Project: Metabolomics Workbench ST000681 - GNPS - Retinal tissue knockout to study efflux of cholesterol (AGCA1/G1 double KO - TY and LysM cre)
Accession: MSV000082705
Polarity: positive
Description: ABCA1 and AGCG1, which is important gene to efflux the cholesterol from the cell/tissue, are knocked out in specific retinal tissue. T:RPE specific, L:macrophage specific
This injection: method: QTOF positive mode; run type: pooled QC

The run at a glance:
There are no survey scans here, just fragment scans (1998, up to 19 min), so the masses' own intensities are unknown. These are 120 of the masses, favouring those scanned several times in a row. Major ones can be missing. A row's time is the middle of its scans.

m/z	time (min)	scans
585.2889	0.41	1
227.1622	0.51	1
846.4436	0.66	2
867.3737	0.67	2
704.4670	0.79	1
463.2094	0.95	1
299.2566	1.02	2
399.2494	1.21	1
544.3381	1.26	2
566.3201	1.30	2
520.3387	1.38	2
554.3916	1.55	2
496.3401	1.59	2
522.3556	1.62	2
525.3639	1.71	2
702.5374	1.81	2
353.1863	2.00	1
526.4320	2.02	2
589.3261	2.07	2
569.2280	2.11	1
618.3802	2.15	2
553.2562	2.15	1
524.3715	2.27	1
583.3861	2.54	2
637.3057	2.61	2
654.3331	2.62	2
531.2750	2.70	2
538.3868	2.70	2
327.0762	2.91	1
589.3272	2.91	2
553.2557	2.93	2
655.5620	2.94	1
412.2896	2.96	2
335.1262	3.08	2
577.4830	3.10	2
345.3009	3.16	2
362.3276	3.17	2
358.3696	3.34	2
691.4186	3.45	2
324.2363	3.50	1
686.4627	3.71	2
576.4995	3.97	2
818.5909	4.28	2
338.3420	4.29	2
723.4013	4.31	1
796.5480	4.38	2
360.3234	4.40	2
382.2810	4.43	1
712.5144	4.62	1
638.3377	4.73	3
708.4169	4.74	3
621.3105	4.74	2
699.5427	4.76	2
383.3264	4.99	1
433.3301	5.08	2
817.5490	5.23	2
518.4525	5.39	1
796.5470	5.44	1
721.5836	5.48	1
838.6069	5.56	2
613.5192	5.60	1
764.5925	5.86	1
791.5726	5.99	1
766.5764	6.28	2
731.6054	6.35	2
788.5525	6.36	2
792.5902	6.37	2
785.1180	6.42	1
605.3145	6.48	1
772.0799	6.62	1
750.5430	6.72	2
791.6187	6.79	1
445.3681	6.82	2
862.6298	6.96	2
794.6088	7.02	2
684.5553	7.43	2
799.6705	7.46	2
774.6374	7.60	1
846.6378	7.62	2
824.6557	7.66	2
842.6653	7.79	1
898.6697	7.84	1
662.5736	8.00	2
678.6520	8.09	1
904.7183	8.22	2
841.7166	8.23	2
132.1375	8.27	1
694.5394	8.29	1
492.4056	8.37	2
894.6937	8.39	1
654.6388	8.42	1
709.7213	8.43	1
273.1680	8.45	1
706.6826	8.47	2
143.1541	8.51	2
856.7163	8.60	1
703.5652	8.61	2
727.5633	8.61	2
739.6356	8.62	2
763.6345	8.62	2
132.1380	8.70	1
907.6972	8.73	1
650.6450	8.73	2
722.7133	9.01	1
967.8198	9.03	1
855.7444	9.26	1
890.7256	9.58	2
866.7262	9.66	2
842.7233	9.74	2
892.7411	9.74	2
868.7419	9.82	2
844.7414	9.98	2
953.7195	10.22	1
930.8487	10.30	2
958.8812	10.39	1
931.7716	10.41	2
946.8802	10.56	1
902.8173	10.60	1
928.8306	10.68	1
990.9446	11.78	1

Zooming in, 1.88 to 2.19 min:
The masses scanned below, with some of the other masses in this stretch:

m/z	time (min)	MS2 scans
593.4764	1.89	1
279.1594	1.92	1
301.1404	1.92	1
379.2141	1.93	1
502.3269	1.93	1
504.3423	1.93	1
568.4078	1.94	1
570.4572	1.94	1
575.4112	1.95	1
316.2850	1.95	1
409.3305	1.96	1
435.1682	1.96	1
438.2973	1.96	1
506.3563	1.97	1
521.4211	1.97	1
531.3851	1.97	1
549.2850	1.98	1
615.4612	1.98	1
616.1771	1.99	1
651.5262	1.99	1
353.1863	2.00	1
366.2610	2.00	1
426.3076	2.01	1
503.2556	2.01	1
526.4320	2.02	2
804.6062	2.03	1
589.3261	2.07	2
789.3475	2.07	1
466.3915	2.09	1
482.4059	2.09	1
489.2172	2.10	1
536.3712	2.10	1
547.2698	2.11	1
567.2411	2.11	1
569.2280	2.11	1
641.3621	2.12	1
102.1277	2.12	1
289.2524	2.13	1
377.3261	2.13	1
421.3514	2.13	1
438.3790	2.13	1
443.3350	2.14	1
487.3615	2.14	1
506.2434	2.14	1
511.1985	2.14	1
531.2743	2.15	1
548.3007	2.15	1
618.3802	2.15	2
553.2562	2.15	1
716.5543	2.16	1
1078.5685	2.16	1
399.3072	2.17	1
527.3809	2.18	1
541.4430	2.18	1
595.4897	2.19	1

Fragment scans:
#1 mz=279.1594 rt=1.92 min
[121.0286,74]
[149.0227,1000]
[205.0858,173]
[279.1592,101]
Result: Tentatively Dibutyl phthalate, CCCCOC(=O)c1ccccc1C(=O)OCCCC or a related isomer (C16H22O4, [M+H]+). Estimated probability 0.52.
Fragment ions:
279.1592 precursor
205.0858 C12H13O3+
149.0227 C8H5O3+
121.0286 C7H5O2+

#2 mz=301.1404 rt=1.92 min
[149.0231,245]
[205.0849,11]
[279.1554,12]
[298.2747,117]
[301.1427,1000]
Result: Likely formula C16H22O4 ([M+Na]+, ion C16H22NaO4+). Estimated probability 0.86. Likely class: Benzene and substituted derivatives. Another ion of the same compound would help confirm this.
Fragment ions:
301.1427 precursor
205.0849 C12H13O3+
149.0231 C8H5O3+

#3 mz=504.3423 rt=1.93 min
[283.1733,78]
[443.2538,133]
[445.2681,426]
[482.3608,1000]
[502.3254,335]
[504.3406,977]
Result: Best ion formula, uncertain: C24H52NNaO6P+.

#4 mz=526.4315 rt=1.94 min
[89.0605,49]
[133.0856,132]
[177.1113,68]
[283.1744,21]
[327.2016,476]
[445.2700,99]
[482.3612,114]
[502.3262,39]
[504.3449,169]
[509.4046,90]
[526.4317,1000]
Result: Likely formula C27H56O8 ([M+NH4]+, ion C27H60NO8+). Estimated probability 0.88. Likely class: Organooxygen compounds.
Fragment ions:
526.4317 precursor
509.4046 C27H57O8+
327.2016 C14H31O8+
283.1744 C12H27O7+

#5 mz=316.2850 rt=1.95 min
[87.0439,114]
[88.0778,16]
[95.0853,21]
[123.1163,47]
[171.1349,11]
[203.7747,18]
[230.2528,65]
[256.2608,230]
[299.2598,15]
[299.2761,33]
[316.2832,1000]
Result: Best ion formula, uncertain: C18H38NO3+. A better scan would help confirm this.

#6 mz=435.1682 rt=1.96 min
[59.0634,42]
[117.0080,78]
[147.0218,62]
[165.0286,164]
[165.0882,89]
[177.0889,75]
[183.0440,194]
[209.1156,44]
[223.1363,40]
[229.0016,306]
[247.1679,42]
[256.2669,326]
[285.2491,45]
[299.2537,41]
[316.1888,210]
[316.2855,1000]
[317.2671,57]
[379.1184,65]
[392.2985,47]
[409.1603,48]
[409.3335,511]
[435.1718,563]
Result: Best ion formula, uncertain: C24H29NaO4P+. May be an in-source fragment. Much of the strong signal is not assigned to this ion.

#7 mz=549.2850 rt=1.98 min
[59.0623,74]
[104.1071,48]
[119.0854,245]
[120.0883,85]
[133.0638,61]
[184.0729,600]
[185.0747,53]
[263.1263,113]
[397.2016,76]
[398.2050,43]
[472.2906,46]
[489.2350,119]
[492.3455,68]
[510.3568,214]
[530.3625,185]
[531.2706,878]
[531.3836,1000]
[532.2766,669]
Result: Losses from the precursor: H2O to 531.2706. Small ions: 119.0854 C9H11+. No formula scored well. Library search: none.

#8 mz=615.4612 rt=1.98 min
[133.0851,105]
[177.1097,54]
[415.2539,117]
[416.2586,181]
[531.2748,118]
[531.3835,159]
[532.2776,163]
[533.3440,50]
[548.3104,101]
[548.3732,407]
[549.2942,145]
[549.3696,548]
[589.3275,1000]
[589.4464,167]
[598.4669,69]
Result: Best ion formula, uncertain: C36H64NaO6+. Another ion of the same compound would help confirm this.

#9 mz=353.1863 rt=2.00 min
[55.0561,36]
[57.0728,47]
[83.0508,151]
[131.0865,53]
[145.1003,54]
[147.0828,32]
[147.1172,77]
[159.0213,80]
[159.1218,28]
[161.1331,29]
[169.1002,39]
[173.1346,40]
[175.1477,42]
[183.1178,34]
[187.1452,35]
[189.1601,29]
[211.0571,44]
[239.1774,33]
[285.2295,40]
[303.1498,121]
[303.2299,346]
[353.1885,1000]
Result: Small ions: 161.1331 C12H17+, 147.1172 C11H15+, 131.0865 C10H11+. No formula scored well. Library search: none.

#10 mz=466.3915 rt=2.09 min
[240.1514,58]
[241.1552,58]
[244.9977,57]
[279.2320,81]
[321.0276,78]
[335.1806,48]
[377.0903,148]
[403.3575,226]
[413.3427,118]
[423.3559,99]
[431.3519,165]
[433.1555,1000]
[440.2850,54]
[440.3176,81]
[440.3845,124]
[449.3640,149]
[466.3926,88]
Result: Likely formula C28H48O4 ([M+NH4]+, ion C28H52NO4+). Much of the strong signal is not assigned to this ion.

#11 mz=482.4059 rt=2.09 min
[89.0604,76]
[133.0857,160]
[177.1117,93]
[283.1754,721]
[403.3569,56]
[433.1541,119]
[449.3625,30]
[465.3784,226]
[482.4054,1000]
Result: Likely formula C25H52O7 ([M+NH4]+, ion C25H56NO7+). Estimated probability 0.93. Likely class: Organooxygen compounds.
Candidates for C25H52O7 [M+NH4]+, with the chance of each:
CCCCCCCCCCCCCOCCOCCOCCOCCOCCOCCO: 0.22
CCCCCCCCCCCC(C)OCCOCCOCCOCCOCCOCCO (in silico): 0.10
none of these: 0.68
Fragment ions:
482.4054 precursor
465.3784 C25H53O7+
283.1754 C12H27O7+

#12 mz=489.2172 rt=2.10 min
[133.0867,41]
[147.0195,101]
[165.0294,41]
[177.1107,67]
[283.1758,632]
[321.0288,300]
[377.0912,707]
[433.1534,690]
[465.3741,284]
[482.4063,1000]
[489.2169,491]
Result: Best ion formula, uncertain: C23H39O7P2+. Another ion of the same compound would help confirm this.

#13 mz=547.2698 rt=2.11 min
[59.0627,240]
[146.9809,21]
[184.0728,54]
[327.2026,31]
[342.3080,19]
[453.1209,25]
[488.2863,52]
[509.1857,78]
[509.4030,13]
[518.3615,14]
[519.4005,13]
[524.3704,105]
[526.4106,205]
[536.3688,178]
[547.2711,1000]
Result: Best ion formula, uncertain: C25H45N2O7P2+. Another ion of the same compound would help confirm this.

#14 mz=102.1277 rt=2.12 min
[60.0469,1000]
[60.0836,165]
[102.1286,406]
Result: Best ion formula, uncertain: C6H16N+. Much of the strong signal is not assigned to this ion.

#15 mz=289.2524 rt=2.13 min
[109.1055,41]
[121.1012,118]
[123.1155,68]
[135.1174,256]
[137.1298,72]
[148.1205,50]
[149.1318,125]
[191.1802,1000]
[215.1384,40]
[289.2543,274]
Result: The ion is C20H33O+. Estimated probability 1.00.
Fragment ions:
289.2543 precursor
191.1802 C14H23+
149.1318 C11H17+
135.1174 C10H15+
123.1155 C9H15+
121.1012 C9H13+

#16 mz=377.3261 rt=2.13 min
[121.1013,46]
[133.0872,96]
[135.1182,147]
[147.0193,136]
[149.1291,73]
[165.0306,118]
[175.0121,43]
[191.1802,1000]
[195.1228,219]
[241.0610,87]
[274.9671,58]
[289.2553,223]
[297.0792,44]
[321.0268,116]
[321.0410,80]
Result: Likely formula C21H44O5 ([M+H]+, ion C21H45O5+). Estimated probability 0.82. Likely class: Organooxygen compounds. A better scan would help confirm this.
Candidates for C21H44O5 [M+H]+, with the chance of each:
2-[2-[2-(2-tridecoxyethoxy)ethoxy]ethoxy]ethanol, CCCCCCCCCCCCCOCCOCCOCCOCCO: 0.36
2-[2-[2-[2-(11-methyldodecoxy)ethoxy]ethoxy]ethoxy]ethanol, CC(C)CCCCCCCCCCOCCOCCOCCOCCO: 0.05
none of these: 0.59
Fragment ions:
195.1228 C8H19O5+
191.1802 C14H23+
121.1013 C9H13+

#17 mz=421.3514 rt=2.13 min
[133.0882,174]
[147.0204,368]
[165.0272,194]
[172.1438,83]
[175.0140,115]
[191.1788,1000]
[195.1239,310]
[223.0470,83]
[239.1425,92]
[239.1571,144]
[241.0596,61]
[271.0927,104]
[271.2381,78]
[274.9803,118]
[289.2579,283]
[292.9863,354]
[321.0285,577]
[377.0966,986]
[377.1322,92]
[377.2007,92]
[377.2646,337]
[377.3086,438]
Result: Best ion formula, uncertain: C23H49O6+. A better scan would help confirm this. Much of the strong signal is not assigned to this ion.

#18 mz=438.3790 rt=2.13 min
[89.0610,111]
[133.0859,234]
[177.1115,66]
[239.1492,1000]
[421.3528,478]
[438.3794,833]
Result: Likely formula C23H48O6 ([M+NH4]+, ion C23H52NO6+). Estimated probability 0.98. Likely class: Organooxygen compounds.
Candidates for C23H48O6 [M+NH4]+, with the chance of each:
2-[2-[2-[2-(2-tridecoxyethoxy)ethoxy]ethoxy]ethoxy]ethanol, CCCCCCCCCCCCCOCCOCCOCCOCCOCCO: 0.20
CCCCCCCCCCCC(C)OCCOCCOCCOCCOCCO (in silico): 0.08
CC(C)CC(C)CCCC(C)CCOCCOCCOCCOCCOCCO: 0.03
none of these: 0.69
Fragment ions:
438.3794 precursor
421.3528 C23H49O6+
239.1492 C10H23O6+

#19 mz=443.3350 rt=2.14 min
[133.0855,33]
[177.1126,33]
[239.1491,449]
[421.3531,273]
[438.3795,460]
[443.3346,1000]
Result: Comes out with scan 18, and together they fit one molecule, C23H48O6, as [M+NH4]+ there and [M+Na]+ here. The ion is then C23H48NaO6+.

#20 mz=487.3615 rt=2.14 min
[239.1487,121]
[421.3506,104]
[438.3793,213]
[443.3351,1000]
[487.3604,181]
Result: Comes out with scan 11, and together they fit one molecule, C25H52O7, as [M+NH4]+ there and [M+Na]+ here. The ion is then C25H52NaO7+.

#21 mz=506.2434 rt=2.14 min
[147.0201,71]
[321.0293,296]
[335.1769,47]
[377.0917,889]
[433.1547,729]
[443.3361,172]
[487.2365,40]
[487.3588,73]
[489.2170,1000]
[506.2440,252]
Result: Likely formula C23H38O7P2 ([M+NH4]+, ion C23H42NO7P2+). Estimated probability 0.81.
Candidates for C23H38O7P2 [M+NH4]+, with the chance of each:
CC(C)(C)c1cc(C(C)(C)C)c(OP2OCC3(CO2)COP(=O)(O)OC3)c(C(C)(C)C)c1 (in silico): 0.18
none of these: 0.82
Fragment ions:
506.2440 precursor
489.2170 C23H39O7P2+
433.1547 C19H31O7P2+
377.0917 C15H23O7P2+
335.1769 C19H28O3P+
321.0293 C11H15O7P2+
147.0201 C5H8O3P+

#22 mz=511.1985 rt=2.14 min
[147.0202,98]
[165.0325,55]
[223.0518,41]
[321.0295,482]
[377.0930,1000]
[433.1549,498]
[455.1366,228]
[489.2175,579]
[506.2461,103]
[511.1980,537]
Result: Comes out with scan 21, and together they fit one molecule, C23H38O7P2, as [M+NH4]+ there and [M+Na]+ here. That would make the ion C23H38NaO7P2+.
Fragment ions:
511.1980 precursor
455.1366 C19H30NaO7P2+
433.1549 C19H31O7P2+
377.0930 C15H23O7P2+
321.0295 C11H15O7P2+

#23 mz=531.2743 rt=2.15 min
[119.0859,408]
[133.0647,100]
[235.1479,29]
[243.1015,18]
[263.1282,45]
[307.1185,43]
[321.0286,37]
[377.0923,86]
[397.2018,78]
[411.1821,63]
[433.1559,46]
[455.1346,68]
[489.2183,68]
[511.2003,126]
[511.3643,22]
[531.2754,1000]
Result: Best ion formula, uncertain: C33H39O6+. Another ion of the same compound would help confirm this. Estimated probability 0.88.
Fragment ions:
531.2754 precursor
411.1821 C24H27O6+
397.2018 C24H29O5+
307.1185 C16H19O6+
263.1282 C15H19O4+
243.1015 C15H15O3+
235.1479 C18H19+
133.0647 C9H9O+
119.0859 C9H11+

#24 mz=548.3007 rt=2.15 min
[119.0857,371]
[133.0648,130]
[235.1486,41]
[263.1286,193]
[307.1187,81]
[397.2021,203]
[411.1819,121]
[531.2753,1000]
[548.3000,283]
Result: Likely formula C33H38O6 ([M+NH4]+, ion C33H42NO6+). Estimated probability 0.90.
Fragment ions:
548.3000 precursor
531.2753 C33H39O6+
411.1819 C24H27O6+
397.2021 C24H29O5+
307.1187 C16H19O6+
263.1286 C15H19O4+
235.1486 C18H19+
133.0648 C9H9O+
119.0857 C9H11+

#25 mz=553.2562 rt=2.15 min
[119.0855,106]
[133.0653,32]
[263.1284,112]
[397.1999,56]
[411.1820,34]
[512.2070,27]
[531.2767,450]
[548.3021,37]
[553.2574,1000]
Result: Appears at about the same time as scan 24, and together they fit one molecule, C33H38O6, as [M+NH4]+ there and [M+Na]+ here. The ion is then C33H38NaO6+.

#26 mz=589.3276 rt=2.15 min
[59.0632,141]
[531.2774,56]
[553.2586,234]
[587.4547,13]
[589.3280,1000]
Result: Best ion formula, uncertain: C35H45N2O6+. Another ion of the same compound would help confirm this.

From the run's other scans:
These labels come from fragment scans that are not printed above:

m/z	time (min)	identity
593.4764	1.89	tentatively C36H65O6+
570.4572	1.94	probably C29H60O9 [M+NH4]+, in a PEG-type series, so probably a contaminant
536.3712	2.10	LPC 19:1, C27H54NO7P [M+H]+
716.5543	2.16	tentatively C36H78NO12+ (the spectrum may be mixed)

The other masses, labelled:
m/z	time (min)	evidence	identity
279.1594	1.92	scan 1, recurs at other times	tentatively Dibutyl phthalate or an isomer, C16H22O4 [M+H]+, usually a lab contaminant (perhaps background, or a peak's tail)
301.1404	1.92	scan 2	probably C16H22O4 [M+Na]+
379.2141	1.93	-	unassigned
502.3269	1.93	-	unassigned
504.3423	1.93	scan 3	tentatively C24H52NNaO6P+
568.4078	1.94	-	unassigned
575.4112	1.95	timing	probably [M+Na]+ of the molecule that gives 570.4572 (C29H60O9), in a PEG-type series, so probably a contaminant
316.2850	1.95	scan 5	tentatively C18H38NO3+
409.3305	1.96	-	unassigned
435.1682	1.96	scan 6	tentatively C24H29NaO4P+ (the spectrum may be mixed)
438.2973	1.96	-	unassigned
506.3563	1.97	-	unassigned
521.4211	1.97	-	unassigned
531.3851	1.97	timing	probably [M+Na]+ of the molecule that gives 526.4320 (C27H56O8), in a PEG-type series, so probably a contaminant
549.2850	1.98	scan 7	unassigned
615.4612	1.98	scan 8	tentatively C36H64NaO6+
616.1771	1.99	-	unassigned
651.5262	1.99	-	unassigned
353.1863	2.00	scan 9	unassigned
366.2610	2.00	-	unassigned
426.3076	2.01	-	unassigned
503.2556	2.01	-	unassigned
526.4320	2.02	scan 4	probably C27H56O8 [M+NH4]+, in a PEG-type series, so probably a contaminant
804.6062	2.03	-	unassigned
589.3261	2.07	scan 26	tentatively C35H45N2O6+
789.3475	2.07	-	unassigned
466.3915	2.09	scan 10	probably C28H48O4 [M+NH4]+ (the spectrum may be mixed)
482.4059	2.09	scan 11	probably C25H52O7 [M+NH4]+, in a PEG-type series, so probably a contaminant
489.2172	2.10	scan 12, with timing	probably [M+H]+ of the molecule that gives 506.2434 (C23H38O7P2)
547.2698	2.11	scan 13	tentatively C25H45N2O7P2+
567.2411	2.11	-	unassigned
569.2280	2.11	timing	probably [M+K]+ of the molecule that gives 548.3007 (C33H38O6)
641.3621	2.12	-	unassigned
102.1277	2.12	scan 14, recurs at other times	tentatively C6H16N+ (the spectrum may be mixed) (perhaps background, or a peak's tail)
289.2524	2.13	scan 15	C20H33O+
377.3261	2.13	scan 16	probably C21H44O5 [M+H]+
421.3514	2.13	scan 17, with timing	probably [M+H]+ of the molecule that gives 438.3790 (C23H48O6), in a PEG-type series, so probably a contaminant
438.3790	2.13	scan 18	probably C23H48O6 [M+NH4]+, in a PEG-type series, so probably a contaminant
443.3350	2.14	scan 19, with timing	probably [M+Na]+ of the molecule that gives 438.3790 (C23H48O6), in a PEG-type series, so probably a contaminant
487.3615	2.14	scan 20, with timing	probably [M+Na]+ of the molecule that gives 482.4059 (C25H52O7), in a PEG-type series, so probably a contaminant
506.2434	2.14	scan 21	probably C23H38O7P2 [M+NH4]+
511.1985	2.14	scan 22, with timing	probably [M+Na]+ of the molecule that gives 506.2434 (C23H38O7P2)
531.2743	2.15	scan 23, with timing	probably [M+H]+ of the molecule that gives 548.3007 (C33H38O6)
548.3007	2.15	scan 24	probably C33H38O6 [M+NH4]+
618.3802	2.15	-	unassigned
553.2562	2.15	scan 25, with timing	probably [M+Na]+ of the molecule that gives 548.3007 (C33H38O6)
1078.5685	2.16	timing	probably [2M+NH4]+ of the molecule that gives 548.3007 (C33H38O6)
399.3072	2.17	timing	probably [M+Na]+ of the molecule that gives 377.3261 (C21H44O5)
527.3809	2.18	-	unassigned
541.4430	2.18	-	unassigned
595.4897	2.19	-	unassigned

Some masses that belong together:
- At 1.94 min, 2 masses probably come from one molecule, C29H60O9, in a PEG-type series, so probably a contaminant: 570.4572 [M+NH4]+ and 575.4112 [M+Na]+.
- At 2.02 min, 2 masses probably come from one molecule, C27H56O8, in a PEG-type series, so probably a contaminant: 526.4320 [M+NH4]+ and 531.3851 [M+Na]+.
- At 2.09 min, 2 masses probably come from one molecule, C25H52O7, in a PEG-type series, so probably a contaminant: 482.4059 [M+NH4]+ and 487.3615 [M+Na]+.
- At 2.13 min, 2 masses probably come from one molecule, C21H44O5: 377.3261 [M+H]+ and 399.3072 [M+Na]+.
- At 2.13 min, 3 masses probably come from one molecule, C23H48O6, in a PEG-type series, so probably a contaminant: 438.3790 [M+NH4]+, 421.3514 [M+H]+ and 443.3350 [M+Na]+.
- At 2.14 min, 3 masses probably come from one molecule, C23H38O7P2: 506.2434 [M+NH4]+, 489.2172 [M+H]+ and 511.1985 [M+Na]+.
- At 2.15 min, 5 masses probably come from one molecule, C33H38O6: 548.3007 [M+NH4]+, 531.2743 [M+H]+, 553.2562 [M+Na]+, 569.2280 [M+K]+ and 1078.5685 [2M+NH4]+.